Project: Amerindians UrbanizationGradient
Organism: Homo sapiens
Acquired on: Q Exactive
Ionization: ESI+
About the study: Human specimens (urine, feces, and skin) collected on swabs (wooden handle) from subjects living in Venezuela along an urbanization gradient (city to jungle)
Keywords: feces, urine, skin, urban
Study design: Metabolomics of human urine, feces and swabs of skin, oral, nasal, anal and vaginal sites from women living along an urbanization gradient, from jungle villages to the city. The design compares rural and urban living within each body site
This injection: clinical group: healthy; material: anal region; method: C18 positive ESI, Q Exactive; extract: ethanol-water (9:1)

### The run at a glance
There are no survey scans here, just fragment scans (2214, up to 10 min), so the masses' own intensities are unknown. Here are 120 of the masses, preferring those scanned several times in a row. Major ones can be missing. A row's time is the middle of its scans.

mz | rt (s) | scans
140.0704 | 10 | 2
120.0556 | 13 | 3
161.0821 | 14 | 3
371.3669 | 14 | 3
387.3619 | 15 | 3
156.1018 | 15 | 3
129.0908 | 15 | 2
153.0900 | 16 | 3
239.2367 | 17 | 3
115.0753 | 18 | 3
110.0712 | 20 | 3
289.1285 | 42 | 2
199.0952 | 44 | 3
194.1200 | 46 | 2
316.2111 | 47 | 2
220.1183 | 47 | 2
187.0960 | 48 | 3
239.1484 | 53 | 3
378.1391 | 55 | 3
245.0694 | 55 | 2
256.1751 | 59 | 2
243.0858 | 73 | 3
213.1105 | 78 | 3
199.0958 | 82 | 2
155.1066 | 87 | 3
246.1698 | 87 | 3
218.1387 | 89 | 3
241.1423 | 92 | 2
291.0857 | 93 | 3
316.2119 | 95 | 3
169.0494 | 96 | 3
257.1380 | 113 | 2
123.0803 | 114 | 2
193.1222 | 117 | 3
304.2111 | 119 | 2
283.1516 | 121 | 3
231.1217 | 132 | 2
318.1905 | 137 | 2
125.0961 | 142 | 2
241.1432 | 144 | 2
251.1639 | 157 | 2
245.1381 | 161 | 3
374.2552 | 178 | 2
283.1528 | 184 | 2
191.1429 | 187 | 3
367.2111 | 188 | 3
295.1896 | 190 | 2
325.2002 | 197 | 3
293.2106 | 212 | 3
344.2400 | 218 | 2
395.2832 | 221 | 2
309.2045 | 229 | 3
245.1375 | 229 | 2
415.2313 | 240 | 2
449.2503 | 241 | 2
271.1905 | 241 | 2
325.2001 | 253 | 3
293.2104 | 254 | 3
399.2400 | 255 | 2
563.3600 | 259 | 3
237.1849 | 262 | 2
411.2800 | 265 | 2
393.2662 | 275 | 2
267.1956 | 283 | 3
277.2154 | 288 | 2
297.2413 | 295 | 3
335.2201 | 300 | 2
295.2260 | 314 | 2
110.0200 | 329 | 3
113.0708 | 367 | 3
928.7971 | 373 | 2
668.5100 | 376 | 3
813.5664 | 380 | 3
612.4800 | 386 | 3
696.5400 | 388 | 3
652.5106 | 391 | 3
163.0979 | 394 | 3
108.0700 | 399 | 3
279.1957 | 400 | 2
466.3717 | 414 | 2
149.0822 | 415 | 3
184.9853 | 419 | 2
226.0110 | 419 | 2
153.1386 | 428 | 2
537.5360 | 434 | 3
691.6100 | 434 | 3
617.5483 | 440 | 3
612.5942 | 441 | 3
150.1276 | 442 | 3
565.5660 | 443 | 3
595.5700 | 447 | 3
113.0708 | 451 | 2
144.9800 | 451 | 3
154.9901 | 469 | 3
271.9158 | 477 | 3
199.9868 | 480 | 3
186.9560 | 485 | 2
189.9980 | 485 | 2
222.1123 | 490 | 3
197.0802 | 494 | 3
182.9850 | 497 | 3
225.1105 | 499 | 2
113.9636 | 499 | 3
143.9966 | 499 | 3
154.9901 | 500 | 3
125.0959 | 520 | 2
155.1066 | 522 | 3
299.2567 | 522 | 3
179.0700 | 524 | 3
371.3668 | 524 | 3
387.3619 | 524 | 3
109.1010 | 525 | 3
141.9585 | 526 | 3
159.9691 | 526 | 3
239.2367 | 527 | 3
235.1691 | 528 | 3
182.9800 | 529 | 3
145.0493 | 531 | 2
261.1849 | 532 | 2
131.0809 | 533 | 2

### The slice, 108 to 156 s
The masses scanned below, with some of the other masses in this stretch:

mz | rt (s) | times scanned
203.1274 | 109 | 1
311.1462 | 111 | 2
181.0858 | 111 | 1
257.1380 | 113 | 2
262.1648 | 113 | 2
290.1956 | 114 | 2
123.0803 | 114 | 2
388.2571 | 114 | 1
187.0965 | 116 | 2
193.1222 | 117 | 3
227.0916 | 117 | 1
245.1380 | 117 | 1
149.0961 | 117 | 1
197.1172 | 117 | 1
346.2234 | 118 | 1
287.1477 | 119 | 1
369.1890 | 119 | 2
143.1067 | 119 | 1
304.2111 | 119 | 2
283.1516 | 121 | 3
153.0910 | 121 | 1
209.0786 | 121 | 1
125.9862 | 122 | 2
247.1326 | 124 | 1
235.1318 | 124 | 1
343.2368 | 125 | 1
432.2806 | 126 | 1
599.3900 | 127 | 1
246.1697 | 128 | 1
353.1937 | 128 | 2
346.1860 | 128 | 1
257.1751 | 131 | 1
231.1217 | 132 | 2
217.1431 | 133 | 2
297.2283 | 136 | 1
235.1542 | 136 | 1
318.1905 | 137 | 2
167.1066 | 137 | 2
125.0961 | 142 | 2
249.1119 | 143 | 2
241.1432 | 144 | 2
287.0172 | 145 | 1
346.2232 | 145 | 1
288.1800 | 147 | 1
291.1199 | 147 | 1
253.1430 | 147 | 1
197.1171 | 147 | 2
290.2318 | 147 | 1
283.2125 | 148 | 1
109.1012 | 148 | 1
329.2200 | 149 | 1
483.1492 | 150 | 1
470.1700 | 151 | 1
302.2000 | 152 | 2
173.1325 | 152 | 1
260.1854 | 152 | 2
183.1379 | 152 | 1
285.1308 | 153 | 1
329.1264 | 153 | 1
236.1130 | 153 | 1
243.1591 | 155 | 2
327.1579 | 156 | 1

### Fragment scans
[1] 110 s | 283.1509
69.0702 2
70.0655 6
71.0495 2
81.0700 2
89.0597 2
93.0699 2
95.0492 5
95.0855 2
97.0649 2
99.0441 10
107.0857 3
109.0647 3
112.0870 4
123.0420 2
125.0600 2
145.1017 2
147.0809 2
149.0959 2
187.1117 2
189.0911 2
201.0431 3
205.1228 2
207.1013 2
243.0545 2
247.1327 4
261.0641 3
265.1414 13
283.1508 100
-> Neutral losses: H2O to 265.1414. By mass alone: 145.1017 C11H13+, 107.0857 C8H11+, 97.0649 C6H9O+, 95.0855 C7H11+, 93.0699 C7H9+, 89.0597 C4H9O2+, 81.0700 C6H9+, 71.0495 C4H7O+, 70.0655 C4H8N+, 69.0702 C5H9+. Possible markers: 89.0597 (polyethylene glycol unit), 70.0655 (proline immonium).

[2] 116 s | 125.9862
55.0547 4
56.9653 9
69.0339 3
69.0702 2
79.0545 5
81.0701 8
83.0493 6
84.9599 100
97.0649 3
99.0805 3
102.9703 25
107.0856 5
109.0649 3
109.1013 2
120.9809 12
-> Probably not a sample metabolite as such: calcium adduct ion, CaC3H4NO2+. Confidence 0.65.

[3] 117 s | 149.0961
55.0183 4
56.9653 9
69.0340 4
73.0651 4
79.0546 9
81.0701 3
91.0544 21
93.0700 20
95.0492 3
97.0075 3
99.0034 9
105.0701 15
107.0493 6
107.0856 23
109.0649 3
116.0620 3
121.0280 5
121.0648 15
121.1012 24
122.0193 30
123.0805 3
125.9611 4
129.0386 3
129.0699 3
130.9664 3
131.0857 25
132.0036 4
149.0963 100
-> Ion formula C10H13O+; adduct and structure open. Confidence 1.00.
Fragment ions:
- 131.0857: C10H11+ loss of H2O
- 121.0648: C8H9O+ loss of C2H4
- 109.0649: C7H9O+ loss of C3H4
- 107.0856: C8H11+ loss of C2H2O
- 107.0493: C7H7O+ loss of C3H6
- 105.0701: C8H9+ loss of C2H4O
- 95.0492: C6H7O+ loss of C4H6
- 93.0700: C7H9+ loss of C3H4O
- 91.0544: C7H7+ loss of C3H6O
- 81.0701: C6H9+ loss of C4H4O
- 79.0546: C6H7+ loss of C4H6O
- 73.0651: C4H9O+ loss of C6H4
- 69.0340: C4H5O+ loss of C6H8
- 55.0183: C3H3O+ loss of C7H10

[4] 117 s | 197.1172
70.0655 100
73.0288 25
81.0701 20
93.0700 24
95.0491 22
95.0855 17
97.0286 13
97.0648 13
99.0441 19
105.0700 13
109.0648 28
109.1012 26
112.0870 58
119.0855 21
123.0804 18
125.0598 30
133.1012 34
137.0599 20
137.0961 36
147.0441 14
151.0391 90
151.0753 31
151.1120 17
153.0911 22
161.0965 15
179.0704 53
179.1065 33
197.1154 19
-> Neutral losses: H2O to 179.1065, CH2O2 to 151.1120, C2H6O to 151.0753, C2H4O2 to 137.0961. By mass alone: 151.1120 C10H15O+, 119.0855 C9H11+, 109.1012 C8H13+, 105.0700 C8H9+, 97.0286 C5H5O2+, 95.0855 C7H11+, 93.0700 C7H9+, 81.0701 C6H9+, 73.0288 C3H5O2+.

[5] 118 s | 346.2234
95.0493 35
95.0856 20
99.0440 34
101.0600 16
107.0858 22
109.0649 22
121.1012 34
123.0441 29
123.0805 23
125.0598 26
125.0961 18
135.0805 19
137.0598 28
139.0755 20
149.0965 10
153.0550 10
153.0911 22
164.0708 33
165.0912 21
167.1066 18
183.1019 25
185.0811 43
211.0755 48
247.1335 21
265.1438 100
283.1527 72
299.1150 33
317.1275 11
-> Tentative composition C17H32NO6+. This scan alone may not settle the call. Confidence 0.73.
Fragment ions:
- 283.1527: C15H23O5+
- 265.1438: C15H21O4+
- 247.1335: C15H19O3+
- 185.0811: C9H13O4+
- 183.1019: C10H15O3+
- 167.1066: C10H15O2+
- 165.0912: C10H13O2+
- 164.0708: C9H10NO2+
- 153.0911: C9H13O2+
- 153.0550: C8H9O3+
- 139.0755: C8H11O2+
- 137.0598: C8H9O2+
- 125.0598: C7H9O2+
- 123.0441: C7H7O2+
- 109.0649: C7H9O+
- 107.0858: C8H11+
- 101.0600: C5H9O2+
- 99.0440: C5H7O2+
- 95.0856: C7H11+
- 95.0493: C6H7O+

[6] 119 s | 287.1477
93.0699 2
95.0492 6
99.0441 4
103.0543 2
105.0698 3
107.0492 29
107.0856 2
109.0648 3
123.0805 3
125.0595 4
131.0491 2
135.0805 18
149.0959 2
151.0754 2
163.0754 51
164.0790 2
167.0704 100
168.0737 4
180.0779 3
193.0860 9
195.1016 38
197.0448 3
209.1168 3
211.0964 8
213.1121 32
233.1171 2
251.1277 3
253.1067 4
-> C14H23O6+; most likely C14H22O6 as [M+H]+. No structure assigned. Confidence 0.85.
Fragment ions:
- 253.1067: C13H17O5+
- 213.1121: C11H17O4+ loss of C3H6O2
- 211.0964: C11H15O4+ loss of C3H8O2
- 195.1016: C11H15O3+ loss of C3H8O3
- 193.0860: C11H13O3+
- 167.0704: C9H11O3+
- 107.0492: C7H7O+
- 99.0441: C5H7O2+
- 95.0492: C6H7O+
Structure candidates for C14H22O6 [M+H]+, most likely first:
- COc1cc(CCCO)cc(OC)c1OC(CO)CO (0.14)
- something else (0.86)

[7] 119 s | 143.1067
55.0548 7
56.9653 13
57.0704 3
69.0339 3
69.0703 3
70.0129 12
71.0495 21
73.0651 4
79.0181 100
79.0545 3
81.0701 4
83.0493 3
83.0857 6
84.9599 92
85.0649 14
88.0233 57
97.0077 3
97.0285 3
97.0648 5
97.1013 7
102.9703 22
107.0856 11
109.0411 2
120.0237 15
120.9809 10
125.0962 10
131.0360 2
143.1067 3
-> C8H15O2+; most likely C8H14O2 as [M+H]+. No structure assigned. Much of the strong signal is not assigned to this ion.

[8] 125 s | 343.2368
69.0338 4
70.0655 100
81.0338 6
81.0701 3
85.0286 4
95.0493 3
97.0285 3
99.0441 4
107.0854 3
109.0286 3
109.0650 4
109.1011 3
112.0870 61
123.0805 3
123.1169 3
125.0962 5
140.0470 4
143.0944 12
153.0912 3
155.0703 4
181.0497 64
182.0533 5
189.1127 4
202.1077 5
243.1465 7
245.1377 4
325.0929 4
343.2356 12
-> By mass alone: 81.0338 C5H5O+, 70.0655 C4H8N+. Possible markers: 70.0655 (proline immonium).

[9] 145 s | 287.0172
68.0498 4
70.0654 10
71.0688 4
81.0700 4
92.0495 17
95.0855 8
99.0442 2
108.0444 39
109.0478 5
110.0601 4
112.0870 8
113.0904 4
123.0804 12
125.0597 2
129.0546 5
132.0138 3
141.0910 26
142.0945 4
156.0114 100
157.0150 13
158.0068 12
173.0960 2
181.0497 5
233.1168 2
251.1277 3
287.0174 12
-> By mass alone: 70.0654 C4H8N+.

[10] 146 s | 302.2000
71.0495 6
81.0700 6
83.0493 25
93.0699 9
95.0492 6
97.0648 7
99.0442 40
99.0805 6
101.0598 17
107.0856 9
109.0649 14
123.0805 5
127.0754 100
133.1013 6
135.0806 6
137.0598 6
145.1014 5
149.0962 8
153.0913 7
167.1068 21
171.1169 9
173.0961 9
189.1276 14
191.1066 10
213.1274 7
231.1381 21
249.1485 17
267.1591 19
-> By mass alone: 107.0856 C8H11+, 93.0699 C7H9+, 83.0493 C5H7O+, 81.0700 C6H9+, 71.0495 C4H7O+.

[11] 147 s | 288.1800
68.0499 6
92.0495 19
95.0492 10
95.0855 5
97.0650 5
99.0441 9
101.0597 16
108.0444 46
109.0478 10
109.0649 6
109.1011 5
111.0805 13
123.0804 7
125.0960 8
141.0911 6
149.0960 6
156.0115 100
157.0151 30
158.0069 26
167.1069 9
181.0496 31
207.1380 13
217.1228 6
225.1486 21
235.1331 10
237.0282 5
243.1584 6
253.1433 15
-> Tentative composition C14H26NO5+. This scan alone may not settle the call.

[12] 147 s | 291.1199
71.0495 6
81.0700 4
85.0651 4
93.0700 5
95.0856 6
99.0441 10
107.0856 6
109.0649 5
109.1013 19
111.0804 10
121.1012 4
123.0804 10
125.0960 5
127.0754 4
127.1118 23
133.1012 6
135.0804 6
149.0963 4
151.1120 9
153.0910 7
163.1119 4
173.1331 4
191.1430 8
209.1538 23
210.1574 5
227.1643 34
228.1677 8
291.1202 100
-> C14H20NaO5+; most likely C14H20O5 as [M+Na]+. No structure assigned. Confidence 0.73.
Fragment ions:
- 291.1202: C14H20NaO5+ (precursor)
- 173.1331: C13H17+
- 163.1119: C11H15O+
- 153.0910: C9H13O2+
- 151.1120: C10H15O+
- 127.1118: C8H15O+
- 127.0754: C7H11O2+
- 111.0804: C7H11O+
- 109.1013: C8H13+
- 109.0649: C7H9O+
- 107.0856: C8H11+
- 99.0441: C5H7O2+
- 95.0856: C7H11+
- 93.0700: C7H9+
- 85.0651: C5H9O+
- 81.0700: C6H9+
- 71.0495: C4H7O+

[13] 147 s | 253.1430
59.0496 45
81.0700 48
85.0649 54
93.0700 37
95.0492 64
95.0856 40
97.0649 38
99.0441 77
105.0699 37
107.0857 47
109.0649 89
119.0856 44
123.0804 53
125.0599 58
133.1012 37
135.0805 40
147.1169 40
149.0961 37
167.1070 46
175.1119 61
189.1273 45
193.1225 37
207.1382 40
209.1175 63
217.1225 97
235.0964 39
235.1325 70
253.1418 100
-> Ion formula C14H21O4+; adduct and structure open. This scan alone may not settle the call. Confidence 0.98.
Fragment ions:
- 253.1418: C14H21O4+ (precursor)
- 235.1325: C14H19O3+ loss of H2O
- 217.1225: C14H17O2+ loss of 2 H2O
- 209.1175: C12H17O3+ loss of C2H4O
- 207.1382: C13H19O2+ loss of CH2O2
- 193.1225: C12H17O2+ loss of C2H4O2
- 189.1273: C13H17O+ loss of CH2O2 + H2O
- 175.1119: C12H15O+ loss of C2H6O3
- 167.1070: C10H15O2+ loss of C4H6O2
- 147.1169: C11H15+
- 125.0599: C7H9O2+
- 119.0856: C9H11+
- 109.0649: C7H9O+
- 107.0857: C8H11+
- 105.0699: C8H9+
- 99.0441: C5H7O2+
- 97.0649: C6H9O+
- 95.0856: C7H11+
- 95.0492: C6H7O+
- 93.0700: C7H9+
- 85.0649: C5H9O+
- 81.0700: C6H9+
- 59.0496: C3H7O+

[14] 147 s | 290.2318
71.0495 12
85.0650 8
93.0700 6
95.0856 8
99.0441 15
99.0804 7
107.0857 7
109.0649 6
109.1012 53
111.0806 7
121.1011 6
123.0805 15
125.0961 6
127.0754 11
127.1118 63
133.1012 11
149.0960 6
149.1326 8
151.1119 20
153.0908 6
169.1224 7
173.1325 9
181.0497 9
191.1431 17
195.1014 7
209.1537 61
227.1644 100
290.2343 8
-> C15H32NO4+; most likely C15H28O4 as [M+NH4]+. No structure assigned. Confidence 0.85.
Fragment ions:
- 290.2343: C15H32NO4+ (precursor)
- 227.1644: C13H23O3+
- 209.1537: C13H21O2+
- 191.1431: C13H19O+
- 173.1325: C13H17+
- 153.0908: C9H13O2+
- 151.1119: C10H15O+
- 149.1326: C11H17+
- 127.1118: C8H15O+
- 127.0754: C7H11O2+
- 111.0806: C7H11O+
- 109.1012: C8H13+
- 109.0649: C7H9O+
- 107.0857: C8H11+
- 99.0804: C6H11O+
- 99.0441: C5H7O2+
- 95.0856: C7H11+
- 93.0700: C7H9+
- 85.0650: C5H9O+
- 71.0495: C4H7O+

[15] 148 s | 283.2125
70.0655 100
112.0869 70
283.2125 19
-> Formula candidates: C14H27N4O2+, score 0.61. The first would be C14H26N4O2 as [M+H]+. Assuming C14H27N4O2+: fragments: 112.0869 C5H10N3+, 70.0655 C4H8N+.

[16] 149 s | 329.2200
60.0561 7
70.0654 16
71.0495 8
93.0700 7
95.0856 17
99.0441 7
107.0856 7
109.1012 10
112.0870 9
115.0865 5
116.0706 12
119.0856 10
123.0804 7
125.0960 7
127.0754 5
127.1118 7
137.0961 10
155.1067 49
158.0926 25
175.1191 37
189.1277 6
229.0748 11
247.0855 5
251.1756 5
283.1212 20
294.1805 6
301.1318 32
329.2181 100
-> Tentative composition C15H29N4O4+. Confidence 0.74.
Fragment ions:
- 329.2181: C15H29N4O4+ (precursor)
- 294.1805: C15H24N3O3+ loss of H2O + NH3
- 251.1756: C14H23N2O2+ loss of CH6N2O2
- 189.1277: C13H17O+
- 175.1191: C6H15N4O2+
- 158.0926: C6H12N3O2+
- 155.1067: C9H15O2+
- 137.0961: C9H13O+
- 127.1118: C8H15O+
- 127.0754: C7H11O2+
- 119.0856: C9H11+
- 116.0706: C5H10NO2+
- 115.0865: C5H11N2O+
- 112.0870: C5H10N3+
- 109.1012: C8H13+
- 107.0856: C8H11+
- 99.0441: C5H7O2+
- 95.0856: C7H11+
- 93.0700: C7H9+
- 71.0495: C4H7O+
- 70.0654: C4H8N+

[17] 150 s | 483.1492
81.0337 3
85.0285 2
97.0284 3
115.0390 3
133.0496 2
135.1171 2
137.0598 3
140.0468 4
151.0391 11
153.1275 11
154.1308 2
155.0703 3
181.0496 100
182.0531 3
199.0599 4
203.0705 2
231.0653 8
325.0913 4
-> C22H27O12+; most likely C22H26O12 as [M+H]+. No structure assigned. Confidence 1.00. Class: Tannins.
Fragment ions:
- 325.0913: C15H17O8+
- 231.0653: C13H11O4+
- 199.0599: C9H11O5+
- 181.0496: C9H9O4+
- 153.1275: C10H17O+
- 151.0391: C8H7O3+
Structure candidates for C22H26O12 [M+H]+, most likely first:
- COc1cc(OC2OC(COC(=O)c3cc(OC)c(O)c(OC)c3)C(O)C(O)C2O)ccc1O (0.13)
- 4-Hydroxy-2-methoxyphenol 1-O-(6-O-syringoyl)glucoside, COc1cc(O)ccc1OC1OC(COC(=O)c2cc(OC)c(O)c(OC)c2)C(O)C(O)C1O (0.07)
- something else (0.80)

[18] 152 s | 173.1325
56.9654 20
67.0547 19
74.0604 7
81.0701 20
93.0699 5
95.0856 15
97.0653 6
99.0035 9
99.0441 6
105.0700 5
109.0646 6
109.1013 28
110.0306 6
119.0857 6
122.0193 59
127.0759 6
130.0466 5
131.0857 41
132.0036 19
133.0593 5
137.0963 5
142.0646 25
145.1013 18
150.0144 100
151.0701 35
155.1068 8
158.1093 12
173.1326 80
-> Tentative composition C13H17+. Much of the strong signal is not assigned to this ion.

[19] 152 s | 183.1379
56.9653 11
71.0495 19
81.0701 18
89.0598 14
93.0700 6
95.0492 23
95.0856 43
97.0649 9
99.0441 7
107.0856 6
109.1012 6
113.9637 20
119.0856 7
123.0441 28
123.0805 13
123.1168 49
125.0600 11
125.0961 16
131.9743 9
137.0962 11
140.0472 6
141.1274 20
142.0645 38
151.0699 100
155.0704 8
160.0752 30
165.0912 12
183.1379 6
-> C11H19O2+; most likely C11H18O2 as [M+H]+. No structure assigned. Much of the strong signal is not assigned to this ion.

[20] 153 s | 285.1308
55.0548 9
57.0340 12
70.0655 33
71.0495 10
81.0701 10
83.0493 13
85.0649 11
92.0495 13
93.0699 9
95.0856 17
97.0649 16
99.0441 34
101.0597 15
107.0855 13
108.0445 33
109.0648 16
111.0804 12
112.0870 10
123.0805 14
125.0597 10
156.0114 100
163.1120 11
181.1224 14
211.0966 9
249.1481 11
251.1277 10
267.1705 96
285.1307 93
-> By mass alone: 107.0855 C8H11+, 95.0856 C7H11+, 93.0699 C7H9+, 92.0495 C6H6N+, 83.0493 C5H7O+, 81.0701 C6H9+, 71.0495 C4H7O+, 70.0655 C4H8N+, 57.0340 C3H5O+, 55.0548 C4H7+. Possible markers: 70.0655 (proline immonium).

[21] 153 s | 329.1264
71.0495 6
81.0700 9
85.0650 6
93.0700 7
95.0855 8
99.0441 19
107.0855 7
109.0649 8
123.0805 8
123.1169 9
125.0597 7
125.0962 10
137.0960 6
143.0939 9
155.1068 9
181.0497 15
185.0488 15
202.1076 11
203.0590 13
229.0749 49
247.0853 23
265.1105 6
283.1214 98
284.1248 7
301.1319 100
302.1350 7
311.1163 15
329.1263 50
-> Reads as metal adduct ion. This scan alone may not settle the call. Confidence 0.77.

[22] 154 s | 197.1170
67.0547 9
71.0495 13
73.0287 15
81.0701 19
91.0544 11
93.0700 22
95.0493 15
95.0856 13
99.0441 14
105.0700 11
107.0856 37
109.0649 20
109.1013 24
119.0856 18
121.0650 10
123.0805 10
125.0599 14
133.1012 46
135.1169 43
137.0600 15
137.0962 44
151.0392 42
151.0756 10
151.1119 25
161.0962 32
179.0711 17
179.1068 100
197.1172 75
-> [M+H]+ of C11H16O3, probably Loliolide, CC1(C)CC(O)CC2(C)OC(=O)C=C12. Confidence 0.81.
Fragment ions:
- 197.1172: C11H17O3+ (precursor)
- 179.1068: C11H15O2+ loss of H2O
- 161.0962: C11H13O+ loss of 2 H2O
- 151.1119: C10H15O+ loss of CH2O2
- 151.0756: C9H11O2+ loss of C2H6O
- 137.0962: C9H13O+ loss of C2H4O2
- 137.0600: C8H9O2+ loss of C3H8O
- 135.1169: C10H15+ loss of CH2O3
- 125.0599: C7H9O2+ loss of C4H8O
- 121.0650: C8H9O+ loss of C3H8O2
- 119.0856: C9H11+ loss of C2H6O3
- 109.1013: C8H13+ loss of C3H4O3
- 109.0649: C7H9O+ loss of C4H8O2
- 107.0856: C8H11+ loss of C3H6O3
- 105.0700: C8H9+ loss of C3H8O3
- 99.0441: C5H7O2+ loss of C6H10O
- 95.0856: C7H11+
- 95.0493: C6H7O+
- 93.0700: C7H9+
- 91.0544: C7H7+
- 81.0701: C6H9+
- 73.0287: C3H5O2+
- 71.0495: C4H7O+
- 67.0547: C5H7+
Structure candidates for C11H16O3 [M+H]+, most likely first:
- Loliolide, CC1(C)CC(O)CC2(C)OC(=O)C=C12 (0.81)
- something else (0.19)

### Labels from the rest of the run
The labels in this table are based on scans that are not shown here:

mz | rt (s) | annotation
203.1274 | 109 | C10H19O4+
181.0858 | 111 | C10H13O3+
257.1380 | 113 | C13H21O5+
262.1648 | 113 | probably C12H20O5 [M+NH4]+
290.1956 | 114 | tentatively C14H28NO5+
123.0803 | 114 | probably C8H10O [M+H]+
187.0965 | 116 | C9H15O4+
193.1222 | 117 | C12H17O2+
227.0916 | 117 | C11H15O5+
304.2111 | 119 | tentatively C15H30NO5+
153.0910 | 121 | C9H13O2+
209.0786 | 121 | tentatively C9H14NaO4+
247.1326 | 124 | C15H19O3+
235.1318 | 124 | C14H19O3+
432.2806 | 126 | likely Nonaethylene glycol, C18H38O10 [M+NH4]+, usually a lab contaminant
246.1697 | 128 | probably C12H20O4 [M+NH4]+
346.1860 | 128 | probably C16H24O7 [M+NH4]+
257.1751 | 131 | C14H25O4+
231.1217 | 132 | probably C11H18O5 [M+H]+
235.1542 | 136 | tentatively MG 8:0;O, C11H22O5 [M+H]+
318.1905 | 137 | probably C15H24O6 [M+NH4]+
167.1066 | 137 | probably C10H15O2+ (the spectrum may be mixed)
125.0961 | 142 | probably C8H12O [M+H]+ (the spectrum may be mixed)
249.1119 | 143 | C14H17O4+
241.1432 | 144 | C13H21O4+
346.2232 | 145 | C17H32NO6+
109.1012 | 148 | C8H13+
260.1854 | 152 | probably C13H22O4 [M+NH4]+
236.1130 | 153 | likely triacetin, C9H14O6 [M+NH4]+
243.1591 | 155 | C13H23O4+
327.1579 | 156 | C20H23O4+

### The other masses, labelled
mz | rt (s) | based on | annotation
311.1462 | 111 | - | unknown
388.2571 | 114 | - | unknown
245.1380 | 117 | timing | probably [M+H]+ of the molecule that gives 262.1648 (C12H20O5)
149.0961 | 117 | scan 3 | C10H13O+
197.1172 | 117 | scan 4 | unknown
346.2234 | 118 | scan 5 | tentatively C17H32NO6+
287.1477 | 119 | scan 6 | probably C14H22O6 [M+H]+
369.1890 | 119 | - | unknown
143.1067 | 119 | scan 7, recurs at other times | probably C8H14O2 [M+H]+ (the spectrum may be mixed) (perhaps background, or a peak's tail)
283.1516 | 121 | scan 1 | unknown
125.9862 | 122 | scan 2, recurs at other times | probably a calcium adduct ion (perhaps background, or a peak's tail)
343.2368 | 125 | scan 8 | unknown
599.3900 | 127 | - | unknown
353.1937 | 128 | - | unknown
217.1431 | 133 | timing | probably [M+H-H2O]+ of the molecule that gives 235.1542 (tentatively MG 8:0;O)
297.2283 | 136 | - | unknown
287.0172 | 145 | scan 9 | unknown
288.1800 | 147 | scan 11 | tentatively C14H26NO5+
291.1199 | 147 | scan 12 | probably C14H20O5 [M+Na]+
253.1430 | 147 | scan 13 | probably C14H21O4+
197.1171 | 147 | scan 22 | likely Loliolide, C11H16O3 [M+H]+
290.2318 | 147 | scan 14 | probably C15H28O4 [M+NH4]+
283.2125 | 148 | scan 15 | unknown
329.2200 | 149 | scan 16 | tentatively C15H29N4O4+
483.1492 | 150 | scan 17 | probably C22H26O12 [M+H]+
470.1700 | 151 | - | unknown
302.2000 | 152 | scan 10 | unknown
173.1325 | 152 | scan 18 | tentatively C13H17+ (the spectrum may be mixed)
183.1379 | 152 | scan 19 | probably C11H18O2 [M+H]+ (the spectrum may be mixed)
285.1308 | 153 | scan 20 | unknown
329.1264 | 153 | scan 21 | probably a metal adduct ion

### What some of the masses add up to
- At 113 s, 2 masses probably come from one molecule, C12H20O5: 262.1648 [M+NH4]+ and 245.1380 [M+H]+.
- At 136 s, 2 masses probably come from one molecule, tentatively MG 8:0;O (C11H22O5): 235.1542 [M+H]+ and 217.1431 [M+H-H2O]+.